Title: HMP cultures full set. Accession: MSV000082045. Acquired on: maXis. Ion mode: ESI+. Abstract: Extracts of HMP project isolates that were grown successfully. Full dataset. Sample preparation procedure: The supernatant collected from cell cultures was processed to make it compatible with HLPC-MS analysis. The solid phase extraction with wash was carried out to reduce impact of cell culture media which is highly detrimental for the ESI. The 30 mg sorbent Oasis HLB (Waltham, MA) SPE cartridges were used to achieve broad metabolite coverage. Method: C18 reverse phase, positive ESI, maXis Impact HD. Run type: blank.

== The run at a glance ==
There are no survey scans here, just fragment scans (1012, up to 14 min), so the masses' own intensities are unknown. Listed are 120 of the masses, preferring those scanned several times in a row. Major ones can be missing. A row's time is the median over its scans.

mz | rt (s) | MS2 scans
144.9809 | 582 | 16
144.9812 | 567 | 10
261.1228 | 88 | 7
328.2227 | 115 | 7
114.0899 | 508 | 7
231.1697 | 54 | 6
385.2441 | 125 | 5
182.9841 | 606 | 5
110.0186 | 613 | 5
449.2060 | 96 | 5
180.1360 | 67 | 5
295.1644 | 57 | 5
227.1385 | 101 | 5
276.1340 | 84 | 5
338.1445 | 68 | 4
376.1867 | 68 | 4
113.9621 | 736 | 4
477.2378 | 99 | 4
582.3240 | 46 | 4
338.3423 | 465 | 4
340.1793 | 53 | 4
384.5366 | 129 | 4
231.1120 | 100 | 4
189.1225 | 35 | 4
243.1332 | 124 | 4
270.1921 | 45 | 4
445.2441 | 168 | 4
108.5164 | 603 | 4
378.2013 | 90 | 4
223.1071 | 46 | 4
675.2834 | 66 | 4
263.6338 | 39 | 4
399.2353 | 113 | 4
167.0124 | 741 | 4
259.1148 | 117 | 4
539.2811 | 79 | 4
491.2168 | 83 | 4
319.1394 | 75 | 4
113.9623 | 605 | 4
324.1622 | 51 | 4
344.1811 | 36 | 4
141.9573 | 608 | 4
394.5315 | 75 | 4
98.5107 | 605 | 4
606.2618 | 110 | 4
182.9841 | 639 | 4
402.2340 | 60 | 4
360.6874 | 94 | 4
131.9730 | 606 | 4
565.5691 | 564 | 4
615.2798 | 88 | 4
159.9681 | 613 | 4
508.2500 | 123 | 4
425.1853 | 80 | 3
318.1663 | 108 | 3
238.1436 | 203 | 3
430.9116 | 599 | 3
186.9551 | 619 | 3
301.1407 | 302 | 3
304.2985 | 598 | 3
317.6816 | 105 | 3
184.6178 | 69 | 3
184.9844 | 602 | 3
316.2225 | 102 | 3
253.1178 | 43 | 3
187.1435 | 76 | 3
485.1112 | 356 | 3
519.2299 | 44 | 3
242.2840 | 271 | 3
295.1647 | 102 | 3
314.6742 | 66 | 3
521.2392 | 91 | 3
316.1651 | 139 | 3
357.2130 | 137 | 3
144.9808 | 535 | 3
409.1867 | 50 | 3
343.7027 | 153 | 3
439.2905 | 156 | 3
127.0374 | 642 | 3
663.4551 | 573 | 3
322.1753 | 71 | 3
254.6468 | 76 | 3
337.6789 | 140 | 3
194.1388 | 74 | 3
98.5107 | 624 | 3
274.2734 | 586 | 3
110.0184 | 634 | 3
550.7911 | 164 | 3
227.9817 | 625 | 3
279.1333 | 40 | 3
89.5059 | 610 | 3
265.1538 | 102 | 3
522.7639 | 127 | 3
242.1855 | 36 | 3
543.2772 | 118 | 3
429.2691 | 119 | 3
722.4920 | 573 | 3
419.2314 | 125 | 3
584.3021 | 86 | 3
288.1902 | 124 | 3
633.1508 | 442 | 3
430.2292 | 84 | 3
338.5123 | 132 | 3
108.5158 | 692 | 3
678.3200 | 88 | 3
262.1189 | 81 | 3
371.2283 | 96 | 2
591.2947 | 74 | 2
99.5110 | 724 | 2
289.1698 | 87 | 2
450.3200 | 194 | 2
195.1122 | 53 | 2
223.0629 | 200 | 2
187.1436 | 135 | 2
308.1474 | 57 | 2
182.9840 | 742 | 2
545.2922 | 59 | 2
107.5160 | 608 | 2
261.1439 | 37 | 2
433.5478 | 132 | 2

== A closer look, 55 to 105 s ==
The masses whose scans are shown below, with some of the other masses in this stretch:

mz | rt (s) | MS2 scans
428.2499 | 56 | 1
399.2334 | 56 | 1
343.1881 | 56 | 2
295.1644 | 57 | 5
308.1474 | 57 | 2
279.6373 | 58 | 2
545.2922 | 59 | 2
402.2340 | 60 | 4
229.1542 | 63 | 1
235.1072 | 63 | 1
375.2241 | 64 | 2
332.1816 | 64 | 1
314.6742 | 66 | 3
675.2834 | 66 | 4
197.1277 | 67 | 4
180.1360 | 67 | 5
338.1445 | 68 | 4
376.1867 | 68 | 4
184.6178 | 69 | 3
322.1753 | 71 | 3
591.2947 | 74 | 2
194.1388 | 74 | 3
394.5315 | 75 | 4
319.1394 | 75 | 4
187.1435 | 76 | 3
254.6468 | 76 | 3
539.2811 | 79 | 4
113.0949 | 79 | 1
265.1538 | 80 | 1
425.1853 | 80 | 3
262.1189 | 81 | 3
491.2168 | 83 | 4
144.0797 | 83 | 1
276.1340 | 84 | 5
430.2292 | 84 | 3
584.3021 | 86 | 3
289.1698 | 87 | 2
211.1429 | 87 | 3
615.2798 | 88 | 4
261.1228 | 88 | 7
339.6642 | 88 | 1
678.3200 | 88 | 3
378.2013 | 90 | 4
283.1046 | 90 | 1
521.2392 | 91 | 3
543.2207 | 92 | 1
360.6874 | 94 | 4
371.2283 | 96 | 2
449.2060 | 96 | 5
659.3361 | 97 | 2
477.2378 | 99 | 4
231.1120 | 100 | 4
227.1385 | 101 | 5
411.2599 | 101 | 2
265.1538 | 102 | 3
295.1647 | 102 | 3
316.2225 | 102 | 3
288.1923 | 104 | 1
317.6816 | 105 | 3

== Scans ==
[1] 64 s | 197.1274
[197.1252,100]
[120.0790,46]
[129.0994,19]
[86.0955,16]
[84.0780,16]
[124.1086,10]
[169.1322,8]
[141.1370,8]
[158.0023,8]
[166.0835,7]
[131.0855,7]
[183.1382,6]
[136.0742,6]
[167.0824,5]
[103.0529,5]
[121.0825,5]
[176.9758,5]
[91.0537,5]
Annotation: Ion formula C10H17N2O2+; adduct and structure open. A better scan would help confirm this. Estimated probability 0.90.
Possible structures for C10H16N2O2 [M+H]+ (probability): N-(2-oxoazepan-3-yl)but-2-enamide, CC=CC(=O)NC1CCCCNC1=O 0.13 | something else 0.87
Peak formulas, by exact mass: m/z 197.1252 C10H17N2O2+ (precursor) | m/z 169.1322 C9H17N2O+ (CO lost) | m/z 141.1370 C8H17N2+ (C2O2 lost) | m/z 136.0742 C8H10NO+ (C2H7NO lost) | m/z 120.0790 C8H10N+ (C2H7NO2 lost) | m/z 103.0529 C8H7+ | m/z 91.0537 C7H7+ | m/z 86.0955 C5H12N+

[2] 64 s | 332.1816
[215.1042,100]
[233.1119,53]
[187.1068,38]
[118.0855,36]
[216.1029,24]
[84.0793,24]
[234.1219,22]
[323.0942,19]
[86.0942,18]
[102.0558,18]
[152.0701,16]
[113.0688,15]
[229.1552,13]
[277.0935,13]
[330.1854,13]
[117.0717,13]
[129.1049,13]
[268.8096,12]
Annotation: Low-mass fragments fit 152.0701 C8H10NO2+, 118.0855 C5H12NO2+, 84.0793 C5H10N+. Possible markers: 84.0793 (lysine or pipecolate immonium). Tentative formulas, best first: C14H26N3O6+, score 0.10. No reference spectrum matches.

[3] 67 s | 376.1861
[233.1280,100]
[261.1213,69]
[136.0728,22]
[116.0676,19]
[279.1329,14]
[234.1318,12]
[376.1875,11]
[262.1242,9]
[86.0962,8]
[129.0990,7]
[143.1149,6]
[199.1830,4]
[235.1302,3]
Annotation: [M+H]+ of C19H25N3O5; probably Pro-Tyr-Pro, O=C(NC(Cc1ccc(O)cc1)C(=O)N1CCCC1C(=O)O)C1CCCN1 or a near isomer. Estimated probability 0.72.
Peak formulas, by exact mass: m/z 376.1875 C19H26N3O5+ (precursor) | m/z 279.1329 C14H19N2O4+ (C5H7NO lost) | m/z 261.1213 C14H17N2O3+ | m/z 233.1280 C13H17N2O2+ | m/z 86.0962 C5H12N+

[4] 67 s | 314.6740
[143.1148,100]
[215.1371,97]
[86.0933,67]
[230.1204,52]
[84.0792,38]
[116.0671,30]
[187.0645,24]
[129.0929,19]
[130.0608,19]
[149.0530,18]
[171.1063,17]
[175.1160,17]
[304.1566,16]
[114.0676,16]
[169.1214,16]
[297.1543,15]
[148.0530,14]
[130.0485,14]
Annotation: Low-mass fragments fit 84.0792 C5H10N+. Possible markers: 84.0792 (lysine or pipecolate immonium). Formula: undetermined. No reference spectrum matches.

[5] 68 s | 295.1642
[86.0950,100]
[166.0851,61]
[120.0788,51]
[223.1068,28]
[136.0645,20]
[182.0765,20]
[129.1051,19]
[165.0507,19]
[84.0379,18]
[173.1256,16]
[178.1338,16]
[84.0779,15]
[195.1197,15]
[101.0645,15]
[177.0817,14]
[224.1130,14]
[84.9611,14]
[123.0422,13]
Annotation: Ion formula probably C15H23N2O4+. Estimated probability 0.64.
Peak formulas, by exact mass: m/z 223.1068 C11H15N2O3+ (C4H8O lost) | m/z 178.1338 C12H18O+• | m/z 166.0851 C9H12NO2+ | m/z 123.0422 C7H7O2+ | m/z 120.0788 C8H10N+ | m/z 86.0950 C5H12N+

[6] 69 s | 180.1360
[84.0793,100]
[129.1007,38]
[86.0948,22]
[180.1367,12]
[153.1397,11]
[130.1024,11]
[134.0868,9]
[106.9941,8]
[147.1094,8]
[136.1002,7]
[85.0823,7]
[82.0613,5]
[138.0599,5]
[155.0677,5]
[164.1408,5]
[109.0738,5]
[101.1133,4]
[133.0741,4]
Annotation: Low-mass fragments fit 86.0948 C5H12N+, 84.0793 C5H10N+. Possible markers: 86.0948 (leucine or isoleucine immonium), 84.0793 (lysine or pipecolate immonium). Formula: undetermined. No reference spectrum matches.

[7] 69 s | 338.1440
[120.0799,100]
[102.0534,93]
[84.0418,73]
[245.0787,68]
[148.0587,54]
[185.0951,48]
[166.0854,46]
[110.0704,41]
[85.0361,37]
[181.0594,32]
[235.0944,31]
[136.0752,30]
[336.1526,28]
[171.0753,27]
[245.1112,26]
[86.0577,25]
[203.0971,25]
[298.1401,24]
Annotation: Low-mass fragments fit 136.0752 C8H10NO+, 120.0799 C8H10N+, 102.0534 C4H8NO2+. Possible markers: 136.0752 (tyrosine immonium), 120.0799 (phenylalanine immonium). Formula: undetermined. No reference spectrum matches.

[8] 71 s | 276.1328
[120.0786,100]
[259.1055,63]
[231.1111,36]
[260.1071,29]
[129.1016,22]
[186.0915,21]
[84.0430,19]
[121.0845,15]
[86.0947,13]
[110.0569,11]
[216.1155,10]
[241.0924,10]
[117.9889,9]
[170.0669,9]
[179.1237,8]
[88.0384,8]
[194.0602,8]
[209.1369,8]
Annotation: Ion C14H18N3O3+, likely [M+H]+ of C14H17N3O3; structure open. A better scan would help confirm this. Estimated probability 0.78.
Peak formulas, by exact mass: m/z 259.1055 C14H15N2O3+ (NH3 lost) | m/z 231.1111 C13H15N2O2+ (CH3NO lost) | m/z 129.1016 C6H13N2O+ | m/z 120.0786 C8H10N+ | m/z 88.0384 C3H6NO2+ | m/z 86.0947 C5H12N+ | m/z 84.0430 C4H6NO+

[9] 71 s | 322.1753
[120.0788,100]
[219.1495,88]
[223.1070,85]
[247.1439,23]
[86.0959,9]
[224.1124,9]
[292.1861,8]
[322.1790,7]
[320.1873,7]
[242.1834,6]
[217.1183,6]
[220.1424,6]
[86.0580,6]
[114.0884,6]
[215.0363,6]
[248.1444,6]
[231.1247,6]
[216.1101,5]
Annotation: [M+H]+ of C16H23N3O4; probably Val-Phe-Gly, CC(C)C(N)C(=O)NC(Cc1ccccc1)C(=O)NCC(=O)O or a near isomer. Estimated probability 0.75. Likely class: Polypeptides.
Peak formulas, by exact mass: m/z 247.1439 C14H19N2O2+ (C2H5NO2 lost) | m/z 223.1070 C11H15N2O3+ (C5H9NO lost) | m/z 220.1424 C12H18N3O+ | m/z 216.1101 C12H14N3O+ | m/z 120.0788 C8H10N+ | m/z 86.0959 C5H12N+

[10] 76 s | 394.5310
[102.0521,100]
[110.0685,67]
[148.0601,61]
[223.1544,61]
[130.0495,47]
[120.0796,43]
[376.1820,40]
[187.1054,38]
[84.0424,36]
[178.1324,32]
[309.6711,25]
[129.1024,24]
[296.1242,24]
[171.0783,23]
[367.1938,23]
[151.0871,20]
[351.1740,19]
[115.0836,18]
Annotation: Low-mass fragments fit 130.0495 C5H8NO3+, 129.1024 C6H13N2O+, 120.0796 C8H10N+. Possible markers: 120.0796 (phenylalanine immonium). Formula: undetermined. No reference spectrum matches.

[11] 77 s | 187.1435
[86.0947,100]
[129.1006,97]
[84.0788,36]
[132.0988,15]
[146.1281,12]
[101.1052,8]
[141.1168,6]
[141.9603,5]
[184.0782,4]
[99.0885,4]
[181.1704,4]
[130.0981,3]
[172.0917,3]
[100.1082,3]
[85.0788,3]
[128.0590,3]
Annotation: Ion C9H19N2O2+, likely [M+H]+ of C9H18N2O2; structure open. Estimated probability 0.77.
Peak formulas, by exact mass: m/z 129.1006 C6H13N2O+ (C3H6O lost) | m/z 86.0947 C5H12N+ | m/z 84.0788 C5H10N+

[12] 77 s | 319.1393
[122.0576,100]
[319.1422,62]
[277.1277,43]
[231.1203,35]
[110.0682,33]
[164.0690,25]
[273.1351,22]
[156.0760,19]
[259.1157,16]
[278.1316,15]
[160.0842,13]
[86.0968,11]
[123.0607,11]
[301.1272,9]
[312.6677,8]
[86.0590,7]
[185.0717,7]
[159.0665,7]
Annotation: Precursor loses C2H2O to 277.1277, C2H4O2 to 259.1157. Low-mass fragments fit 86.0968 C5H12N+, 86.0590 C4H8NO+. Formula: undetermined. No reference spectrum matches.

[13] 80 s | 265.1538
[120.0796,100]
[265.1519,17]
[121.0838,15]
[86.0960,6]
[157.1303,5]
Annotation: [M+H]+ of C14H20N2O3; probably Phenylalanylvaline, CC(C)C(NC(=O)C(N)Cc1ccccc1)C(=O)O or a near isomer. Estimated probability 0.89. Likely class: Carboxylic acids and derivatives.
Peak formulas, by exact mass: m/z 265.1519 C14H21N2O3+ (precursor) | m/z 120.0796 C8H10N+ | m/z 86.0960 C5H12N+

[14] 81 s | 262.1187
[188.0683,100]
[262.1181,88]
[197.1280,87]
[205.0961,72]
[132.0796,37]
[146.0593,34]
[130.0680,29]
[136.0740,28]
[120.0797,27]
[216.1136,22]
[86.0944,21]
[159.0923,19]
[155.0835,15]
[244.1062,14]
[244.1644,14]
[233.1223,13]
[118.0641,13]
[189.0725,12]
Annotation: [M+H]+ of C13H15N3O3; a weak lead is Glycyl-tryptophan, NCC(=O)NC(Cc1c[nH]c2ccccc12)C(=O)O or something close to it. Estimated probability 0.64. Likely class: Carboxylic acids and derivatives.
Peak formulas, by exact mass: m/z 262.1181 C13H16N3O3+ (precursor) | m/z 244.1062 C13H14N3O2+ (H2O lost) | m/z 205.0961 C11H13N2O2+ (C2H3NO lost) | m/z 188.0683 C11H10NO2+ (C2H6N2O lost) | m/z 155.0835 C12H11+ | m/z 146.0593 C9H8NO+ | m/z 136.0740 C8H10NO+ | m/z 132.0796 C9H10N+ | m/z 120.0797 C8H10N+ | m/z 118.0641 C8H8N+

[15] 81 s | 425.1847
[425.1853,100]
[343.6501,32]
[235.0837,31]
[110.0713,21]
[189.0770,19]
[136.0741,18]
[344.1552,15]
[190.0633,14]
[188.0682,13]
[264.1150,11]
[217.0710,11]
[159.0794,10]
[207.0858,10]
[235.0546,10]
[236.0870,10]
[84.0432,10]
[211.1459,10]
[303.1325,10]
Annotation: Low-mass fragments fit 84.0432 C4H6NO+. Possible markers: 84.0432 (glutamate or glutamine fragment). Formula: undetermined. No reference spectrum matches.

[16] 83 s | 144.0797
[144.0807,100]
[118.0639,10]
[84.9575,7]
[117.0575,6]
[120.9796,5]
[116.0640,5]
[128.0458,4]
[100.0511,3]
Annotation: Ion formula probably C10H10N+. A better scan would help confirm this.

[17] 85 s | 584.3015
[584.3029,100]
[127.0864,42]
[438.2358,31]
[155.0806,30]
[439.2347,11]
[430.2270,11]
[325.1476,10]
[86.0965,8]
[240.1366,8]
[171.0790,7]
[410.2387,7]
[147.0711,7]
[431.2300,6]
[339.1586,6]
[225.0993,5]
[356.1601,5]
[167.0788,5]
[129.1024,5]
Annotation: Ion C25H42N7O9+, likely [M+H]+ of C25H41N7O9; structure open. A better scan would help confirm this. Estimated probability 0.73.
Peak formulas, by exact mass: m/z 584.3029 C25H42N7O9+ (precursor) | m/z 439.2347 C17H35N4O9+ | m/z 339.1586 C10H23N6O7+ | m/z 240.1366 C16H18NO+ | m/z 225.0993 C14H13N2O+ | m/z 171.0790 C12H11O+ | m/z 167.0788 C6H9N5O+• | m/z 155.0806 C7H11N2O2+ | m/z 129.1024 C6H13N2O+ | m/z 127.0864 C6H11N2O+ | m/z 86.0965 C5H12N+

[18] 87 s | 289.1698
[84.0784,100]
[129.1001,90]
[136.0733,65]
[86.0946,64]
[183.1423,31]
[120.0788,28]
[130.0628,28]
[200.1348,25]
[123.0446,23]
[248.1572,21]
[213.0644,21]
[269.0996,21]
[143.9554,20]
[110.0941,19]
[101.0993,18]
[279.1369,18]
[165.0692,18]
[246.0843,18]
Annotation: Low-mass fragments fit 86.0946 C5H12N+. Possible markers: 86.0946 (leucine or isoleucine immonium). Formula: undetermined. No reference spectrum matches.

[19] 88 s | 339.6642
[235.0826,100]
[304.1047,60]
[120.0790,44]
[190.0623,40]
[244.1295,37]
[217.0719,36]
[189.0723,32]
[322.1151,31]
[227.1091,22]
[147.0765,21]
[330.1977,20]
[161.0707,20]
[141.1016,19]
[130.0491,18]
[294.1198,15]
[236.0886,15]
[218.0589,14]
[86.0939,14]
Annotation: Low-mass fragments fit 130.0491 C5H8NO3+. Formula: undetermined. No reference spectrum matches.

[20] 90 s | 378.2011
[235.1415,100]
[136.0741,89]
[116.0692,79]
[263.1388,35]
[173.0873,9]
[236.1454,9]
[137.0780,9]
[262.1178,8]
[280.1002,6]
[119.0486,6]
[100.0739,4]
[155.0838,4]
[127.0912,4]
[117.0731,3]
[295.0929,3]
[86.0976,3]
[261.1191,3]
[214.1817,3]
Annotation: [M+H]+ of C19H27N3O5; a weak lead is Tyr-Val-Pro, CC(C)C(NC(=O)C(N)Cc1ccc(O)cc1)C(=O)N1CCCC1C(=O)O or something close to it. Estimated probability 0.68.
Peak formulas, by exact mass: m/z 235.1415 C13H19N2O2+ | m/z 155.0838 C12H11+ | m/z 136.0741 C8H10NO+ | m/z 119.0486 C8H7O+ | m/z 116.0692 C5H10NO2+ | m/z 100.0739 C5H10NO+

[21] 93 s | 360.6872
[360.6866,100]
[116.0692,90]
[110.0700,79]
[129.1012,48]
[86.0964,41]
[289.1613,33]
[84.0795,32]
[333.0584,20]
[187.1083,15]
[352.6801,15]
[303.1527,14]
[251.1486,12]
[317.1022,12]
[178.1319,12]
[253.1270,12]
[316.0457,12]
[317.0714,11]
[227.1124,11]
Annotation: Low-mass fragments fit 116.0692 C5H10NO2+, 86.0964 C5H12N+, 84.0795 C5H10N+. Possible markers: 86.0964 (leucine or isoleucine immonium), 84.0795 (lysine or pipecolate immonium). Formula: undetermined. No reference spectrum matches.

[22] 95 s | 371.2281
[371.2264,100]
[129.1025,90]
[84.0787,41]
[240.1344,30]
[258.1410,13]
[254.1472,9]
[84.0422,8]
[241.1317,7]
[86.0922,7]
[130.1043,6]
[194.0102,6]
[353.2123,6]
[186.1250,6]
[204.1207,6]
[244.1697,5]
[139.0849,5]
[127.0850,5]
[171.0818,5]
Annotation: Ion formula probably C17H31N4O5+. A better scan would help confirm this.

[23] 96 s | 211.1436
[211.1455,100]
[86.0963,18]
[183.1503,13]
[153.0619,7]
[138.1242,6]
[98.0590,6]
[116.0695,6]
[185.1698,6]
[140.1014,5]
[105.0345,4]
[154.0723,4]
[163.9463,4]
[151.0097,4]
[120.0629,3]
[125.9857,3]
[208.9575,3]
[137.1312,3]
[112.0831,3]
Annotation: Low-mass fragments fit 137.1312 C10H17+, 116.0695 C5H10NO2+, 86.0963 C5H12N+. Possible markers: 86.0963 (leucine or isoleucine immonium). Formula: undetermined. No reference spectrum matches.

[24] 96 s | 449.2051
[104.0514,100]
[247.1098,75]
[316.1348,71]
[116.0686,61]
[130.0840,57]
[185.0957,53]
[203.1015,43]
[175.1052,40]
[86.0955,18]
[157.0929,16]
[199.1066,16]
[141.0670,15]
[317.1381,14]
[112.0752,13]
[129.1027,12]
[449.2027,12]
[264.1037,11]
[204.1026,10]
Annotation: [M+H]+ of C18H32N4O7S; probably CSCCC(NC(=O)C(NC(=O)C(N)C(C)O)C(C)O)C(=O)N1CCCC1C(=O)O or a near isomer. Estimated probability 0.76.
Peak formulas, by exact mass: m/z 449.2027 C18H33N4O7S+ (precursor) | m/z 247.1098 C10H19N2O3S+ | m/z 203.1015 C8H15N2O4+ | m/z 199.1066 C9H15N2O3+ | m/z 185.0957 C13H13O+ | m/z 175.1052 C7H15N2O3+ | m/z 112.0752 C6H10NO+ | m/z 104.0514 C4H10NS+ | m/z 86.0955 C5H12N+

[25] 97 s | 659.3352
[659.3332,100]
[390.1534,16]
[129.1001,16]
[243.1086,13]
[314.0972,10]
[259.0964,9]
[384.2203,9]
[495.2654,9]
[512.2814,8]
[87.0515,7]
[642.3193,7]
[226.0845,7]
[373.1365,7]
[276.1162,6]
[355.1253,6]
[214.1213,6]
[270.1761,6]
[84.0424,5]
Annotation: Ion C27H47N8O11+, likely [M+H]+ of C27H46N8O11; structure open. A better scan would help confirm this. Estimated probability 0.86.
Peak formulas, by exact mass: m/z 659.3332 C27H47N8O11+ (precursor) | m/z 373.1365 C16H23NO9+• | m/z 270.1761 C8H24N5O5+ | m/z 226.0845 C14H12NO2+ | m/z 214.1213 C14H16NO+

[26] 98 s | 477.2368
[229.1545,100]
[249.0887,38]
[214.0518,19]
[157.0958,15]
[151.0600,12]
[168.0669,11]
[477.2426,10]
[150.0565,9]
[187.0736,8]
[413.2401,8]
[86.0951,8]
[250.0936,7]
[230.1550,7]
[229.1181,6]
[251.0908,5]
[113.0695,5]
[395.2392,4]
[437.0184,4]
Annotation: Ion C20H37N4O7S+, likely [M+H]+ of C20H36N4O7S; structure open. Estimated probability 0.87. Likely class: Polypeptides.
Possible structures for C20H36N4O7S [M+H]+ (probability): CCC(C)C(NC(=O)C1CCCN1C(=O)C(CCS(C)=O)NC(=O)C(N)C(C)O)C(=O)O (in silico) 0.08 | CC(C)CC(NC(=O)C1CCCN1C(=O)C(CCS(C)=O)NC(=O)C(N)C(C)O)C(=O)O (in silico) 0.03 | something else 0.89
Peak formulas, by exact mass: m/z 229.1545 C11H21N2O3+ | m/z 229.1181 C10H17N2O4+ | m/z 214.0518 C9H12NO3S+ | m/z 187.0736 C12H11O2+ | m/z 168.0669 C5H14NO3S+ | m/z 157.0958 C7H13N2O2+ | m/z 150.0565 C5H12NO2S+ | m/z 113.0695 C5H9N2O+ | m/z 86.0951 C5H12N+

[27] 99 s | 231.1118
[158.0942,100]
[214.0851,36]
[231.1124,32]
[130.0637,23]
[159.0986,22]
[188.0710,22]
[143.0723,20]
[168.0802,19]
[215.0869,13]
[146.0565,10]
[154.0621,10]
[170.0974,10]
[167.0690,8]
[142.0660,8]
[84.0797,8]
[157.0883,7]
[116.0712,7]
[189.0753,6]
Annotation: Likely Tetrahydroharman-3-carboxylic acid, CC1NC(C(=O)O)Cc2c1[nH]c1ccccc21 (C13H14N2O2, [M+H]+). Estimated probability 0.80. Likely class: Harmala alkaloids. A better scan would help confirm this.
Possible structures for C13H14N2O2 [M+H]+ (probability): Tetrahydroharman-3-carboxylic acid, CC1NC(C(=O)O)Cc2c1[nH]c1ccccc21 0.80 | something else 0.20
Peak formulas, by exact mass: m/z 231.1124 C13H15N2O2+ (precursor) | m/z 214.0851 C13H12NO2+ (NH3 lost) | m/z 168.0802 C12H10N+ (CH5NO2 lost) | m/z 158.0942 C11H12N+ (C2H3NO2 lost) | m/z 143.0723 C10H9N+• | m/z 130.0637 C9H8N+ indolylmethyl (quinolinium) | m/z 84.0797 C5H10N+

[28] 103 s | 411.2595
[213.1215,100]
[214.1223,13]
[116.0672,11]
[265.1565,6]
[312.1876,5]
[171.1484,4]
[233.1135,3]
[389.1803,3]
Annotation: [M+H]+ of C20H34N4O5; probably CC(C)C(N)C(=O)NC(C(=O)N1CCCC1C(=O)N1CCCC1C(=O)O)C(C)C or a near isomer. Estimated probability 0.73. Likely class: Polypeptides.
Peak formulas, by exact mass: m/z 312.1876 C15H26N3O4+ (C5H9NO lost) | m/z 213.1215 C10H17N2O3+

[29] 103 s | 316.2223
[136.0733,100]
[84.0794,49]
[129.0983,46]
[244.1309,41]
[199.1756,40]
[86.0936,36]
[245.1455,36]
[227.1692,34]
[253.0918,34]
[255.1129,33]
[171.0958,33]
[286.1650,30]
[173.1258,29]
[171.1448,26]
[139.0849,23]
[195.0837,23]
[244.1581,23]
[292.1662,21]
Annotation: Ion formula probably C15H30N3O4+. A better scan would help confirm this. Some main peaks are unassigned, so the spectrum may be mixed.

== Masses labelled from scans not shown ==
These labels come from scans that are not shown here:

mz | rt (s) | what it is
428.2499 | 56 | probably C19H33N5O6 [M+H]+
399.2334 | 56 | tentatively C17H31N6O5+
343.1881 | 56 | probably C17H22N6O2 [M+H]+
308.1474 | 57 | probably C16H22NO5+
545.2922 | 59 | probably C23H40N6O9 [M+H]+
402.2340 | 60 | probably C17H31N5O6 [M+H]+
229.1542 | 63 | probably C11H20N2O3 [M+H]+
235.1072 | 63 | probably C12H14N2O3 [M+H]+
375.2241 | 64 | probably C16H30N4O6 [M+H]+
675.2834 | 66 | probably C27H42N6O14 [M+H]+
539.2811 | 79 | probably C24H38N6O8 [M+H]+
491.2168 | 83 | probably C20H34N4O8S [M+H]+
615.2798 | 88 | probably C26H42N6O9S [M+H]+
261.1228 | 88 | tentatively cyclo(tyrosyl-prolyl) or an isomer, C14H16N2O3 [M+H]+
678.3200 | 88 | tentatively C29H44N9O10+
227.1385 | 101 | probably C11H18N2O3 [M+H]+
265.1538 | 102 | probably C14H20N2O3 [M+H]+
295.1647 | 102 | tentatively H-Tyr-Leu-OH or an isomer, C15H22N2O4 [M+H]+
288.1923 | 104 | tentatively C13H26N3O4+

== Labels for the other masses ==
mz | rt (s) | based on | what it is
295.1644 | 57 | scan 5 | tentatively C15H23N2O4+
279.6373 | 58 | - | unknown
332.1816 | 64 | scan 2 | unknown
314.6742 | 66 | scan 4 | unknown
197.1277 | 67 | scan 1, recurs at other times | probably C10H17N2O2+ (perhaps background, or a peak's tail)
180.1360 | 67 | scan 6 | unknown
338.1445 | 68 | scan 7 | unknown
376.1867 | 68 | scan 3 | likely Pro-Tyr-Pro or an isomer, C19H25N3O5 [M+H]+
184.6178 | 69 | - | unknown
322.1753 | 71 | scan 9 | likely Val-Phe-Gly or an isomer, C16H23N3O4 [M+H]+
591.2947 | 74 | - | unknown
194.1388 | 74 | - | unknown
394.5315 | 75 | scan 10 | unknown
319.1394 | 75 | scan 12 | unknown
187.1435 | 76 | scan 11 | probably C9H18N2O2 [M+H]+
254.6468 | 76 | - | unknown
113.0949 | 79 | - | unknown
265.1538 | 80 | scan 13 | likely Phenylalanylvaline or an isomer, C14H20N2O3 [M+H]+
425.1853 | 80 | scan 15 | unknown
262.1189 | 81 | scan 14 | tentatively Glycyl-tryptophan or an isomer, C13H15N3O3 [M+H]+
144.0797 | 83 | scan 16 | tentatively C10H10N+
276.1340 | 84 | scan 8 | probably C14H17N3O3 [M+H]+
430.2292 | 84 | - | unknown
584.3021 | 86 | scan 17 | probably C25H41N7O9 [M+H]+
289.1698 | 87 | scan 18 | unknown
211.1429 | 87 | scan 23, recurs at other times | unknown (perhaps background, or a peak's tail)
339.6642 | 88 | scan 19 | unknown
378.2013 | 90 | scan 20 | tentatively Tyr-Val-Pro or an isomer, C19H27N3O5 [M+H]+
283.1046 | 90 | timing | probably [M+Na]+ of the molecule that gives 261.1228 (tentatively cyclo(tyrosyl-prolyl) or an isomer)
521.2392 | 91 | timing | probably [2M+H]+ of the molecule that gives 261.1228 (tentatively cyclo(tyrosyl-prolyl) or an isomer)
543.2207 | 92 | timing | probably [2M+Na]+ of the molecule that gives 261.1228 (tentatively cyclo(tyrosyl-prolyl) or an isomer)
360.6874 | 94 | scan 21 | unknown
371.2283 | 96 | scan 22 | tentatively C17H31N4O5+
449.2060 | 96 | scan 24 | likely CSCCC(NC(=O)C(NC(=O)C(N)C(C)O)C(C)O)C(=O)N1CCCC1C(=O)O or an isomer, C18H32N4O7S [M+H]+
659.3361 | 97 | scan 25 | probably C27H46N8O11 [M+H]+
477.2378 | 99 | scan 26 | probably C20H36N4O7S [M+H]+
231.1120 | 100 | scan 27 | likely Tetrahydroharman-3-carboxylic acid, C13H14N2O2 [M+H]+
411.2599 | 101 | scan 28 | likely CC(C)C(N)C(=O)NC(C(=O)N1CCCC1C(=O)N1CCCC1C(=O)O)C(C)C or an isomer, C20H34N4O5 [M+H]+
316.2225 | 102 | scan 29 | tentatively C15H30N3O4+ (the spectrum may be mixed)
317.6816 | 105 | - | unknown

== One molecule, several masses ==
- At 88 s, 4 masses probably come from one molecule, tentatively cyclo(tyrosyl-prolyl) or an isomer (C14H16N2O3): 261.1228 [M+H]+, 283.1046 [M+Na]+, 521.2392 [2M+H]+ and 543.2207 [2M+Na]+.